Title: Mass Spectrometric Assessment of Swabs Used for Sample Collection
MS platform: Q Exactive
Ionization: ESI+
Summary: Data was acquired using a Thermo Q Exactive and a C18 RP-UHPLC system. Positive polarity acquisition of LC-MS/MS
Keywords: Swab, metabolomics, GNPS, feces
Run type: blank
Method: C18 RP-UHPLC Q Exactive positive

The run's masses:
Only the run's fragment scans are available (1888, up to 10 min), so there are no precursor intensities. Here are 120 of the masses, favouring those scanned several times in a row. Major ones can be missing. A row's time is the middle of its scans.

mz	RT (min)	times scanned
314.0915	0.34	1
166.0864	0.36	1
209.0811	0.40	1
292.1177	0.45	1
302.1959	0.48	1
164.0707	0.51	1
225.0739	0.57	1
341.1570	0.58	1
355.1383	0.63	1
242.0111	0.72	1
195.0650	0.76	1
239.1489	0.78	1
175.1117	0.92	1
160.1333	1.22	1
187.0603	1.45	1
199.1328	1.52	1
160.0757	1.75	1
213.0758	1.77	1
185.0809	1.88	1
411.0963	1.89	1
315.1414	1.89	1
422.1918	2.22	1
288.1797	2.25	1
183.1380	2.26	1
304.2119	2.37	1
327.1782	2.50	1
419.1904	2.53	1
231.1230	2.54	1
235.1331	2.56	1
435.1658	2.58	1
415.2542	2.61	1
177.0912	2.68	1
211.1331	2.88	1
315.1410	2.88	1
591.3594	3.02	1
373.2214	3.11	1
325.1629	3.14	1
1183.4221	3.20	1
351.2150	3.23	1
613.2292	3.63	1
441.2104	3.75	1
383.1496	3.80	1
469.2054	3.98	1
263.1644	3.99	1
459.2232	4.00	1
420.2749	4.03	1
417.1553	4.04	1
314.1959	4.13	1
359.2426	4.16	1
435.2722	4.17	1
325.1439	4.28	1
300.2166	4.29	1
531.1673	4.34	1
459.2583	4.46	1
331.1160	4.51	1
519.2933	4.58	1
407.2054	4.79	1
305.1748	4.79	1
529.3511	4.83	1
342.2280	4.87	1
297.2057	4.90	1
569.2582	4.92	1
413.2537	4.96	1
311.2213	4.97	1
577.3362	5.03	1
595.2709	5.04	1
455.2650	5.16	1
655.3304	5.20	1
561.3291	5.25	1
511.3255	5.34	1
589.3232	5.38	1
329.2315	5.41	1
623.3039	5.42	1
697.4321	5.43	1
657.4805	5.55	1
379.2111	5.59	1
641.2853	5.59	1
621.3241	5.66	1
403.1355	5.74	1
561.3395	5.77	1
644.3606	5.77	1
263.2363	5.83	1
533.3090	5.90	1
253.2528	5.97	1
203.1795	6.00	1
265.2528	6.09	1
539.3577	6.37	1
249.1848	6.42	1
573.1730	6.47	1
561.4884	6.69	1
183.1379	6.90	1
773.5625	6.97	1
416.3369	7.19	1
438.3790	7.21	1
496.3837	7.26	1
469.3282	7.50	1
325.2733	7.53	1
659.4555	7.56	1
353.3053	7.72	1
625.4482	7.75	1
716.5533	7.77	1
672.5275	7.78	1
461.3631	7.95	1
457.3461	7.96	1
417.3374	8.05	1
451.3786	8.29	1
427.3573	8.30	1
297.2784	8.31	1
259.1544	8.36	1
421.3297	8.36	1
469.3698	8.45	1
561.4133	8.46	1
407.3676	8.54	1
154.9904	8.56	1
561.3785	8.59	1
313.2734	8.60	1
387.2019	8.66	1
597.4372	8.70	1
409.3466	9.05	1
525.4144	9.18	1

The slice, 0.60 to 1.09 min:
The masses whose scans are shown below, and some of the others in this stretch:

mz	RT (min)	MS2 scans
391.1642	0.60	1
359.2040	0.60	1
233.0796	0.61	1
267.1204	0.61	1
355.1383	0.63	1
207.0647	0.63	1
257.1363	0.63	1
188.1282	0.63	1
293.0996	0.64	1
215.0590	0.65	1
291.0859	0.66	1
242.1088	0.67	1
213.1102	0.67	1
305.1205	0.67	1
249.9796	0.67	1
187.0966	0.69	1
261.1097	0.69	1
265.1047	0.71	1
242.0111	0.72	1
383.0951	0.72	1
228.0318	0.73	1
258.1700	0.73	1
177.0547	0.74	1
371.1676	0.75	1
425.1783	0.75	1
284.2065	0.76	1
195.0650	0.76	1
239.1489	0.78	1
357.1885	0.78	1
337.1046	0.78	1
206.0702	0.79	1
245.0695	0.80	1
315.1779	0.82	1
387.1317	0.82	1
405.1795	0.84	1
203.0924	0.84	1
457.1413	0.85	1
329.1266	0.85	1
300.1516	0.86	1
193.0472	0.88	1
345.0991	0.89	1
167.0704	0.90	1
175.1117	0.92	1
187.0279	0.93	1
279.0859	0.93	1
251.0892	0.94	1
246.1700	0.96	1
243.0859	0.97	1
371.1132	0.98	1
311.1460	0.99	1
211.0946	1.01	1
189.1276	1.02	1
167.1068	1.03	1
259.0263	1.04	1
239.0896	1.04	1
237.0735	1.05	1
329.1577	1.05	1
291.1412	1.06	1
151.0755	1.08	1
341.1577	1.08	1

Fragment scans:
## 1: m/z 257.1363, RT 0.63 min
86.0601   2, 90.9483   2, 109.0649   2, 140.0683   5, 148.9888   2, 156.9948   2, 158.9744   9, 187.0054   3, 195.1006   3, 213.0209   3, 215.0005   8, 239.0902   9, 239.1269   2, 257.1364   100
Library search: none. No formula scored well. Neutral losses: H2O to 239.1269. By mass alone: 86.0601 C4H8NO+.

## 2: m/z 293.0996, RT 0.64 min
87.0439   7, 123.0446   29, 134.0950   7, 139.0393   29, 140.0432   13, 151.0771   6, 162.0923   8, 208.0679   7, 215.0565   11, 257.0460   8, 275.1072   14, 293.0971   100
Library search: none. No formula scored well. By mass alone: 139.0393 C7H7O3+, 123.0446 C7H7O2+, 87.0439 C4H7O2+.

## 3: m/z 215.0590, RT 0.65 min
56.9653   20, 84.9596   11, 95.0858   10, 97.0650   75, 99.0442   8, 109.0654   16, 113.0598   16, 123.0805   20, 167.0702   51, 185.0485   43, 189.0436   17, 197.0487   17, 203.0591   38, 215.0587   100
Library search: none. No formula scored well. Neutral losses: H2O to 197.0487, CH2O to 185.0485. By mass alone: 109.0654 C7H9O+, 99.0442 C5H7O2+, 97.0650 C6H9O+, 95.0858 C7H11+.

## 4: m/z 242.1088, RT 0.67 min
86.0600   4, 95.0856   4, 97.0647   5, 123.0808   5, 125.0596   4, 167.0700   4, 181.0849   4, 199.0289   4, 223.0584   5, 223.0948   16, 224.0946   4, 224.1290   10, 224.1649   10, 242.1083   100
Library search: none. No formula scored well.

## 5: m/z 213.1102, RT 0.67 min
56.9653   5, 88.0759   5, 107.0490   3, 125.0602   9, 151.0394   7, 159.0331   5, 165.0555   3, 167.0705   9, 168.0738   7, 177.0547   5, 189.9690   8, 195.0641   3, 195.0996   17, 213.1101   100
Ion formula probably C9H18NaO4+. This spectrum alone may not be enough to confirm it.

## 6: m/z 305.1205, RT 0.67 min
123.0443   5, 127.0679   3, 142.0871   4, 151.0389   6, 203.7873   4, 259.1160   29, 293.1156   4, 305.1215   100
Ion formula probably C17H21O3S+. Estimated probability 0.57.
Candidates for C17H20O3S [M+H]+, with the chance of each: CC(C(=O)O)c1ccc2c(c1)SCC1CCCCC1C2=O (46%) | other (54%)
Peak assignments: 305.1215 C17H21O3S+ (precursor) | 259.1160 C16H19OS+ (CH2O2 lost) | 151.0389 C8H7O3+ | 123.0443 C7H7O2+

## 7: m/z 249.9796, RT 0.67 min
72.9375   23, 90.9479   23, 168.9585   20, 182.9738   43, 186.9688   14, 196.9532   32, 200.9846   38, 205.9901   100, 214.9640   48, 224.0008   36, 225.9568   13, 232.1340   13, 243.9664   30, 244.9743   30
Likely inorganic or metal-containing ion. Estimated probability 0.80.

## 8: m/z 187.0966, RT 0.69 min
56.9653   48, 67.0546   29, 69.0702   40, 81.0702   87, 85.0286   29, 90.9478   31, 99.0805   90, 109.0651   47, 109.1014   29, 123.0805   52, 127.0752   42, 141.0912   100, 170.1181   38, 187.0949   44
Ion C9H15O4+, likely [M+H]+ of C9H14O4; structure open. Estimated probability 0.95.
Peak assignments: 187.0949 C9H15O4+ (precursor) | 141.0912 C8H13O2+ (CH2O2 lost) | 127.0752 C7H11O2+ (C2H4O2 lost) | 109.1014 C8H13+ (CH2O4 lost) | 109.0651 C7H9O+ (C2H6O3 lost) | 99.0805 C6H11O+ (C3H4O3 lost) | 85.0286 C4H5O2+ | 81.0702 C6H9+ | 69.0702 C5H9+ | 67.0546 C5H7+

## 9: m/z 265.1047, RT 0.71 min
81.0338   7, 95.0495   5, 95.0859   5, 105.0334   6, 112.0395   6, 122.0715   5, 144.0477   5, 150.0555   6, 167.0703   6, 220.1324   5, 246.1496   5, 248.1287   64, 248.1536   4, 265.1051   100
Ion formula probably C12H18NaO5+. Another ion of the same compound would help confirm this.

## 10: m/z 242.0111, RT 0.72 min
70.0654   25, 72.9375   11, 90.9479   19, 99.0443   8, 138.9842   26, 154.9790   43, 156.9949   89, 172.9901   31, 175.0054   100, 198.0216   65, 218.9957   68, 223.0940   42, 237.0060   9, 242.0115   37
Probably not a sample metabolite as such: iron adduct ion, FeC8H12NO4+. Estimated probability 0.71.

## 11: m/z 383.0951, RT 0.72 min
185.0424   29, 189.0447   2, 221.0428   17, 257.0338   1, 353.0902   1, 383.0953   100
Ion C15H20NaO10+, likely [M+Na]+ of C15H20O10; structure open. Estimated probability 0.96.
Candidates for C15H20O10 [M+Na]+, with the chance of each: Glucosyringic acid, COc1cc(C(=O)O)cc(OC)c1OC1OC(CO)C(O)C(O)C1O (14%) | Benzoic acid + 1O, 2MeO, O-Hex, COc1cc(C(=O)OC2OC(CO)C(O)C(O)C2O)cc(OC)c1O (11%) | COc1cc(C(=O)OC2OC(CO)C(O)C(O)C2O)cc(O)c1OC (6%) | other (69%)
Peak assignments: 383.0953 C15H20NaO10+ (precursor) | 221.0428 C9H10NaO5+ | 185.0424 C6H10NaO5+

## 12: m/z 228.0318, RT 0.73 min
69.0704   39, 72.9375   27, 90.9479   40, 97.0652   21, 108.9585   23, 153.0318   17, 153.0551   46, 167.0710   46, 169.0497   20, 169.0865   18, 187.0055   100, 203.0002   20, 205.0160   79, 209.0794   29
Probably not a sample metabolite as such: iron adduct ion, FeC8H14NO3+. Estimated probability 0.83.

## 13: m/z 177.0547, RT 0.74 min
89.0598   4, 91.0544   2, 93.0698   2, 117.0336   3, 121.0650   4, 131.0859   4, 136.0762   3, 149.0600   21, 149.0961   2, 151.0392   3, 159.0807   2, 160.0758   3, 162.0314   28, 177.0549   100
The ion is C10H9O3+. Estimated probability 0.99.
Peak assignments: 177.0549 C10H9O3+ (precursor) | 162.0314 C9H6O3+• | 151.0392 C8H7O3+ (C2H2 lost) | 149.0600 C9H9O2+ (CO lost) | 121.0650 C8H9O+ (C2O2 lost) | 117.0336 C8H5O+ (C2H4O2 lost) | 93.0698 C7H9+ (C3O3 lost) | 91.0544 C7H7+ (C3H2O3 lost)

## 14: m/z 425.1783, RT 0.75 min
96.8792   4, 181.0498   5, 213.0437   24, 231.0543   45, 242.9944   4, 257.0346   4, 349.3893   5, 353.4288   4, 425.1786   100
The ion is C19H30NaO9+. Another ion of the same compound would help confirm this.

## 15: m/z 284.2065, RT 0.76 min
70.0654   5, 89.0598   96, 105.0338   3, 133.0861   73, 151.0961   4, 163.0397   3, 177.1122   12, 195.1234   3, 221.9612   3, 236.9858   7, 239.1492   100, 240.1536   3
[M+NH4]+ of C12H26O6; best candidate, uncertain: 3,6,9,12,15-Pentaoxaheptadecan-1-ol, CCOCCOCCOCCOCCOCCO. Estimated probability 0.54. Likely class: Organooxygen compounds.
Candidates for C12H26O6 [M+NH4]+, with the chance of each: 3,6,9,12,15-Pentaoxaheptadecan-1-ol, CCOCCOCCOCCOCCOCCO (54%) | other (46%)
Peak assignments: 239.1492 C10H23O6+ (C2H7N lost) | 89.0598 C4H9O2+

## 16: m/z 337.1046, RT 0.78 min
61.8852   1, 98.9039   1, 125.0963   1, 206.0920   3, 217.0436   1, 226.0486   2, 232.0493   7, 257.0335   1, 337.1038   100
Ion formula probably C18H18NaO5+. Another ion of the same compound would help confirm this.

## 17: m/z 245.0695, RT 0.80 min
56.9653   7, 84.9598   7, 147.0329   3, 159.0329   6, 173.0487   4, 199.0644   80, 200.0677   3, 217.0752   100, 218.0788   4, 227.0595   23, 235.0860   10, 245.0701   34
Likely metal adduct ion. Estimated probability 0.85.

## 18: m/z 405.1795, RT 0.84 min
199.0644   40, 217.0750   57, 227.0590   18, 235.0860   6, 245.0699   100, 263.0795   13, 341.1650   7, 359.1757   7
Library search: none. Ranked ion formulas (unconfirmed): C16H29N4O6S+, score 0.08.

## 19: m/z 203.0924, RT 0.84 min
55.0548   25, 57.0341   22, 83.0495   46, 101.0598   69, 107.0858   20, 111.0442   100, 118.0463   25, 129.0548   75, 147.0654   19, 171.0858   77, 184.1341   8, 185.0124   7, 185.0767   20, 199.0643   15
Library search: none. No formula scored well. Neutral losses: C6H10O4 to 57.0341. By mass alone: 129.0548 C6H9O3+, 111.0442 C6H7O2+, 101.0598 C5H9O2+, 83.0495 C5H7O+, 57.0341 C3H5O+, 55.0548 C4H7+.

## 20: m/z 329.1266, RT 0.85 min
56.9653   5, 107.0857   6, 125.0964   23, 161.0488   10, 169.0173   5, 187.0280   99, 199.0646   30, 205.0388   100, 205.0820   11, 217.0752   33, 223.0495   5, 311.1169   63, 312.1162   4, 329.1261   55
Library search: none. No formula scored well. Neutral losses: H2O to 311.1169. By mass alone: 107.0857 C8H11+.

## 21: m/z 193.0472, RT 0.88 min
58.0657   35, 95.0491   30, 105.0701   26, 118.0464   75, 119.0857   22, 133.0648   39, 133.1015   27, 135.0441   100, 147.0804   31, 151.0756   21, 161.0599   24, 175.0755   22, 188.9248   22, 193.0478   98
Ion formula probably C8H10NaO4+.

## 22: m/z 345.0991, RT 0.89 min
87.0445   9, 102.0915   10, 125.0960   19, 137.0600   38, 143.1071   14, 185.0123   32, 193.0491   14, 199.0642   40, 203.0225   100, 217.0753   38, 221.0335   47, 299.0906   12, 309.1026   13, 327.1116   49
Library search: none. No formula scored well. By mass alone: 143.1071 C8H15O2+, 102.0915 C5H12NO+, 87.0445 C4H7O2+.

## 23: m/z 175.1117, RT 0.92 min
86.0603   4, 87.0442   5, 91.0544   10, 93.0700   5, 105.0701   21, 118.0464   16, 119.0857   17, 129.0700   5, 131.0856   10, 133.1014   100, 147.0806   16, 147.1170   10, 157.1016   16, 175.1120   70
The ion is C12H15O+. Estimated probability 1.00.
Peak assignments: 175.1120 C12H15O+ (precursor) | 157.1016 C12H13+ (H2O lost) | 147.1170 C11H15+ (CO lost) | 147.0806 C10H11O+ (C2H4 lost) | 131.0856 C10H11+ (C2H4O lost) | 129.0700 C10H9+ (C2H6O lost) | 119.0857 C9H11+ (C3H4O lost) | 105.0701 C8H9+ (C4H6O lost) | 93.0700 C7H9+ (C5H6O lost) | 91.0544 C7H7+ (C5H8O lost)

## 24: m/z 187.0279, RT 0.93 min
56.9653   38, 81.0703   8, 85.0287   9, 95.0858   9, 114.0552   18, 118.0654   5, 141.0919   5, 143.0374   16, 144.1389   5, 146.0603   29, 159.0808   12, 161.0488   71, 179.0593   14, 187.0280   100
Probably not a sample metabolite as such: calcium adduct ion, CaC7H10NONa+. Estimated probability 0.55.

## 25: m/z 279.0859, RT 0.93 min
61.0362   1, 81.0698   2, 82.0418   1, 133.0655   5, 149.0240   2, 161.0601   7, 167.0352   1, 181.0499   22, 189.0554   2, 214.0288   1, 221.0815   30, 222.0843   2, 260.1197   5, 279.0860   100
Formula C14H14O6 ([M+H]+), rings plus double bonds: 8. No structure assigned.
Peak assignments: 279.0860 C14H15O6+ (precursor) | 221.0815 C12H13O4+ (C2H2O2 lost) | 189.0554 C11H9O3+ (C3H6O3 lost) | 181.0499 C9H9O4+ (C5H6O2 lost) | 167.0352 C8H7O4+ | 161.0601 C10H9O2+ | 149.0240 C8H5O3+ | 133.0655 C9H9O+ | 81.0698 C6H9+

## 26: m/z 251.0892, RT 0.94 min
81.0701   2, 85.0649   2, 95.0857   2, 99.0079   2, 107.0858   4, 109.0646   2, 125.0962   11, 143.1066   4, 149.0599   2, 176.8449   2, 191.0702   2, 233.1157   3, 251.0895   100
Ion formula probably C11H16NaO5+. Another ion of the same compound would help confirm this. Estimated probability 0.70.
Peak assignments: 251.0895 C11H16NaO5+ (precursor) | 191.0702 C11H11O3+ | 149.0599 C9H9O2+ | 143.1066 C8H15O2+ | 109.0646 C7H9O+ | 107.0858 C8H11+ | 99.0079 C4H3O3+ | 95.0857 C7H11+ | 85.0649 C5H9O+ | 81.0701 C6H9+

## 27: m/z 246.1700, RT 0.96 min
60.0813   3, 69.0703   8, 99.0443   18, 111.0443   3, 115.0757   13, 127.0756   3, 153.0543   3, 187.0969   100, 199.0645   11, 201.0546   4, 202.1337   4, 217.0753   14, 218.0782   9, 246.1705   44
Ion C12H24NO4+, likely [M]+ of C12H24NO4; structure open. Estimated probability 0.86. Likely class: Organonitrogen compounds.
Peak assignments: 246.1705 C12H24NO4+ (precursor) | 187.0969 C9H15O4+ (C3H9N lost) | 115.0757 C6H11O2+ | 99.0443 C5H7O2+ | 69.0703 C5H9+

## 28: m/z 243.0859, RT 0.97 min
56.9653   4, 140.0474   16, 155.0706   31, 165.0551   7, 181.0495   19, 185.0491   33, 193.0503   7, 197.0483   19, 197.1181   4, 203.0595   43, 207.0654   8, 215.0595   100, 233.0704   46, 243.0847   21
Ion C11H15O6+, likely [M+H]+ of C11H14O6; structure open. Some main peaks are unassigned, so the spectrum may be mixed.

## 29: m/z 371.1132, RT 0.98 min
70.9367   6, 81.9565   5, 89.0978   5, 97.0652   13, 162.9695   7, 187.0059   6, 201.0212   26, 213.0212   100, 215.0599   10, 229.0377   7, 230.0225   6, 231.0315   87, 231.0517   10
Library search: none. Ranked ion formulas (unconfirmed): C15H24NaO7S+, score 0.20. By mass alone: 97.0652 C6H9O+.

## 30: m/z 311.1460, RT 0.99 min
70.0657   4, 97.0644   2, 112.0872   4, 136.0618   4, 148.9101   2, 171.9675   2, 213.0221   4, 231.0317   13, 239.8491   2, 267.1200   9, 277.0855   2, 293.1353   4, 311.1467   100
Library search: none. No formula scored well. Neutral losses: H2O to 293.1353. By mass alone: 70.0657 C4H8N+. Commonly read as 70.0657 (proline immonium), though other structures fit.

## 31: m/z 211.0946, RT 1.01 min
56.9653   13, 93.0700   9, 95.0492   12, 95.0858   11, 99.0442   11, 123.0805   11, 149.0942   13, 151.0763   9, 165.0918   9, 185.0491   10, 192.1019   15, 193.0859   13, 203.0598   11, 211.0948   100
Ion formula probably C9H16NaO4+. This spectrum alone may not be enough to confirm it.

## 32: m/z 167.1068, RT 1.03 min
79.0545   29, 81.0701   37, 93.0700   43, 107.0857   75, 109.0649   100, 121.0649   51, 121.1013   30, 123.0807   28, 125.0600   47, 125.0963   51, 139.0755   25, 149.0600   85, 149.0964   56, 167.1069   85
Ion C10H15O2+, likely [M+H]+ of C10H14O2; structure open. Estimated probability 0.84.
Peak assignments: 167.1069 C10H15O2+ (precursor) | 149.0964 C10H13O+ (H2O lost) | 139.0755 C8H11O2+ (C2H4 lost) | 125.0600 C7H9O2+ (C3H6 lost) | 121.0649 C8H9O+ (C2H6O lost) | 109.0649 C7H9O+ (C3H6O lost) | 107.0857 C8H11+ (C2H4O2 lost) | 93.0700 C7H9+ (C3H6O2 lost) | 81.0701 C6H9+ (C4H6O2 lost) | 79.0545 C6H7+ (C4H8O2 lost)

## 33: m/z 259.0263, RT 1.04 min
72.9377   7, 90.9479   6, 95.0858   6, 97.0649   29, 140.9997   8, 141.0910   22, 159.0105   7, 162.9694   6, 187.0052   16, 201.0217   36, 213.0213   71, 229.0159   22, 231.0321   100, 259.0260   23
Probably not a sample metabolite as such: iron adduct ion, FeC9H15O5+. Estimated probability 0.85.

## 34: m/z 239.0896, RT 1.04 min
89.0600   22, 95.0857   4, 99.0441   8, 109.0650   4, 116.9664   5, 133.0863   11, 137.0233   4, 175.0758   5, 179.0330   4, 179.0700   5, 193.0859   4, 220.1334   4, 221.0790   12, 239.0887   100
Ion C10H16NaO5+, likely [M+Na]+ of C10H16O5; structure open. A better scan would help confirm this. Estimated probability 0.84.
Peak assignments: 239.0887 C10H16NaO5+ (precursor) | 221.0790 C10H14NaO4+ (H2O lost) | 179.0700 C10H11O3+ | 137.0233 C7H5O3+ | 109.0650 C7H9O+ | 99.0441 C5H7O2+ | 95.0857 C7H11+ | 89.0600 C4H9O2+

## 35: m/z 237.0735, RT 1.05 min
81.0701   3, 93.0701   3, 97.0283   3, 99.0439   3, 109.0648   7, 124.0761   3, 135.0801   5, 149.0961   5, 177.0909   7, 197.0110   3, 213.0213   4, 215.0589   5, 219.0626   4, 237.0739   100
Ion formula probably C10H14NaO5+. Estimated probability 0.63.
Peak assignments: 237.0739 C10H14NaO5+ (precursor) | 219.0626 C10H12NaO4+ (H2O lost) | 109.0648 C7H9O+ | 99.0439 C5H7O2+ | 97.0283 C5H5O2+ | 93.0701 C7H9+ | 81.0701 C6H9+

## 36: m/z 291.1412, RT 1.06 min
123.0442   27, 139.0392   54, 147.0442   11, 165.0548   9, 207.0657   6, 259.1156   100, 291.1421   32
Ion formula probably C11H24NaO7+. Another ion of the same compound would help confirm this. Estimated probability 0.57.
Peak assignments: 291.1421 C11H24NaO7+ (precursor) | 259.1156 C10H20NaO6+ (CH4O lost) | 139.0392 C7H7O3+ | 123.0442 C7H7O2+

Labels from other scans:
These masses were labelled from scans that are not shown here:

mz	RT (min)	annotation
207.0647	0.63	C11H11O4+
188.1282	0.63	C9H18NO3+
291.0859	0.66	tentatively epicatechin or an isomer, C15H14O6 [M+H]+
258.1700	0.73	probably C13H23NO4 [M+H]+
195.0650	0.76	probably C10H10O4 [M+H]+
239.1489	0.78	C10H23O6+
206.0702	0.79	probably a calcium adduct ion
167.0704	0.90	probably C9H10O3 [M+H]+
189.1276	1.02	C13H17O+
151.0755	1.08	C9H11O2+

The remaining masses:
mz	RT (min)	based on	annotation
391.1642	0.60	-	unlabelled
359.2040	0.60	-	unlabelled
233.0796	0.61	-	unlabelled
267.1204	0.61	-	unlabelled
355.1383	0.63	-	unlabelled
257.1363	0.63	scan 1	unlabelled
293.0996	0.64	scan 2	unlabelled
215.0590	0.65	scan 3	unlabelled
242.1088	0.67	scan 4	unlabelled
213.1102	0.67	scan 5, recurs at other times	tentatively C9H18NaO4+ (perhaps background, or a peak's tail)
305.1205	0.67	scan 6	tentatively C17H21O3S+
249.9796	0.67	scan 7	probably an inorganic or metal-containing ion
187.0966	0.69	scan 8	probably C9H14O4 [M+H]+
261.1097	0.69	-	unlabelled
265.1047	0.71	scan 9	tentatively C12H18NaO5+
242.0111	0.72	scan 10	probably an iron adduct ion
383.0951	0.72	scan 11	probably C15H20O10 [M+Na]+
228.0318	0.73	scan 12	probably an iron adduct ion
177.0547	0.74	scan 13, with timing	probably [M+H-H2O]+ of the molecule that gives 195.0650 (C10H10O4)
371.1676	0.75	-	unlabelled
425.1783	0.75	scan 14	probably C19H30NaO9+
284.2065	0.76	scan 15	tentatively 3,6,9,12,15-Pentaoxaheptadecan-1-ol, C12H26O6 [M+NH4]+, usually a lab contaminant
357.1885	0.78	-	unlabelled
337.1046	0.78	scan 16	tentatively C18H18NaO5+
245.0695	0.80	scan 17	probably a metal adduct ion
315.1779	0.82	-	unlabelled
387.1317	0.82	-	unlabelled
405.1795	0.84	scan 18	unlabelled
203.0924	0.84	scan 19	unlabelled
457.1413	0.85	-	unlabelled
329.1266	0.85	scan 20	unlabelled
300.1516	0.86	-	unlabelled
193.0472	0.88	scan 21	tentatively C8H10NaO4+
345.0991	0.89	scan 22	unlabelled
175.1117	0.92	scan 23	C12H15O+
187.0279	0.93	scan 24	probably a calcium adduct ion
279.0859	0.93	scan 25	probably C14H14O6 [M+H]+
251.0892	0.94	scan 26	tentatively C11H16NaO5+
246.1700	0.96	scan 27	probably C12H24NO4 [M]+
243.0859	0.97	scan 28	probably C11H14O6 [M+H]+ (the spectrum may be mixed)
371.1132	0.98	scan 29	unlabelled
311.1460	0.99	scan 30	unlabelled
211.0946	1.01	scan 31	tentatively C9H16NaO4+
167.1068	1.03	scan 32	probably C10H14O2 [M+H]+
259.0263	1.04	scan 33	probably an iron adduct ion
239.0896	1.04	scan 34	probably C10H16O5 [M+Na]+
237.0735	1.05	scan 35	tentatively C10H14NaO5+
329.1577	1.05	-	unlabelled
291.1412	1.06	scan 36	tentatively C11H24NaO7+
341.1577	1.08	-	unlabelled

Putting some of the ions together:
- At 0.76 min, 2 masses probably come from one molecule, C10H10O4: 195.0650 [M+H]+ and 177.0547 [M+H-H2O]+.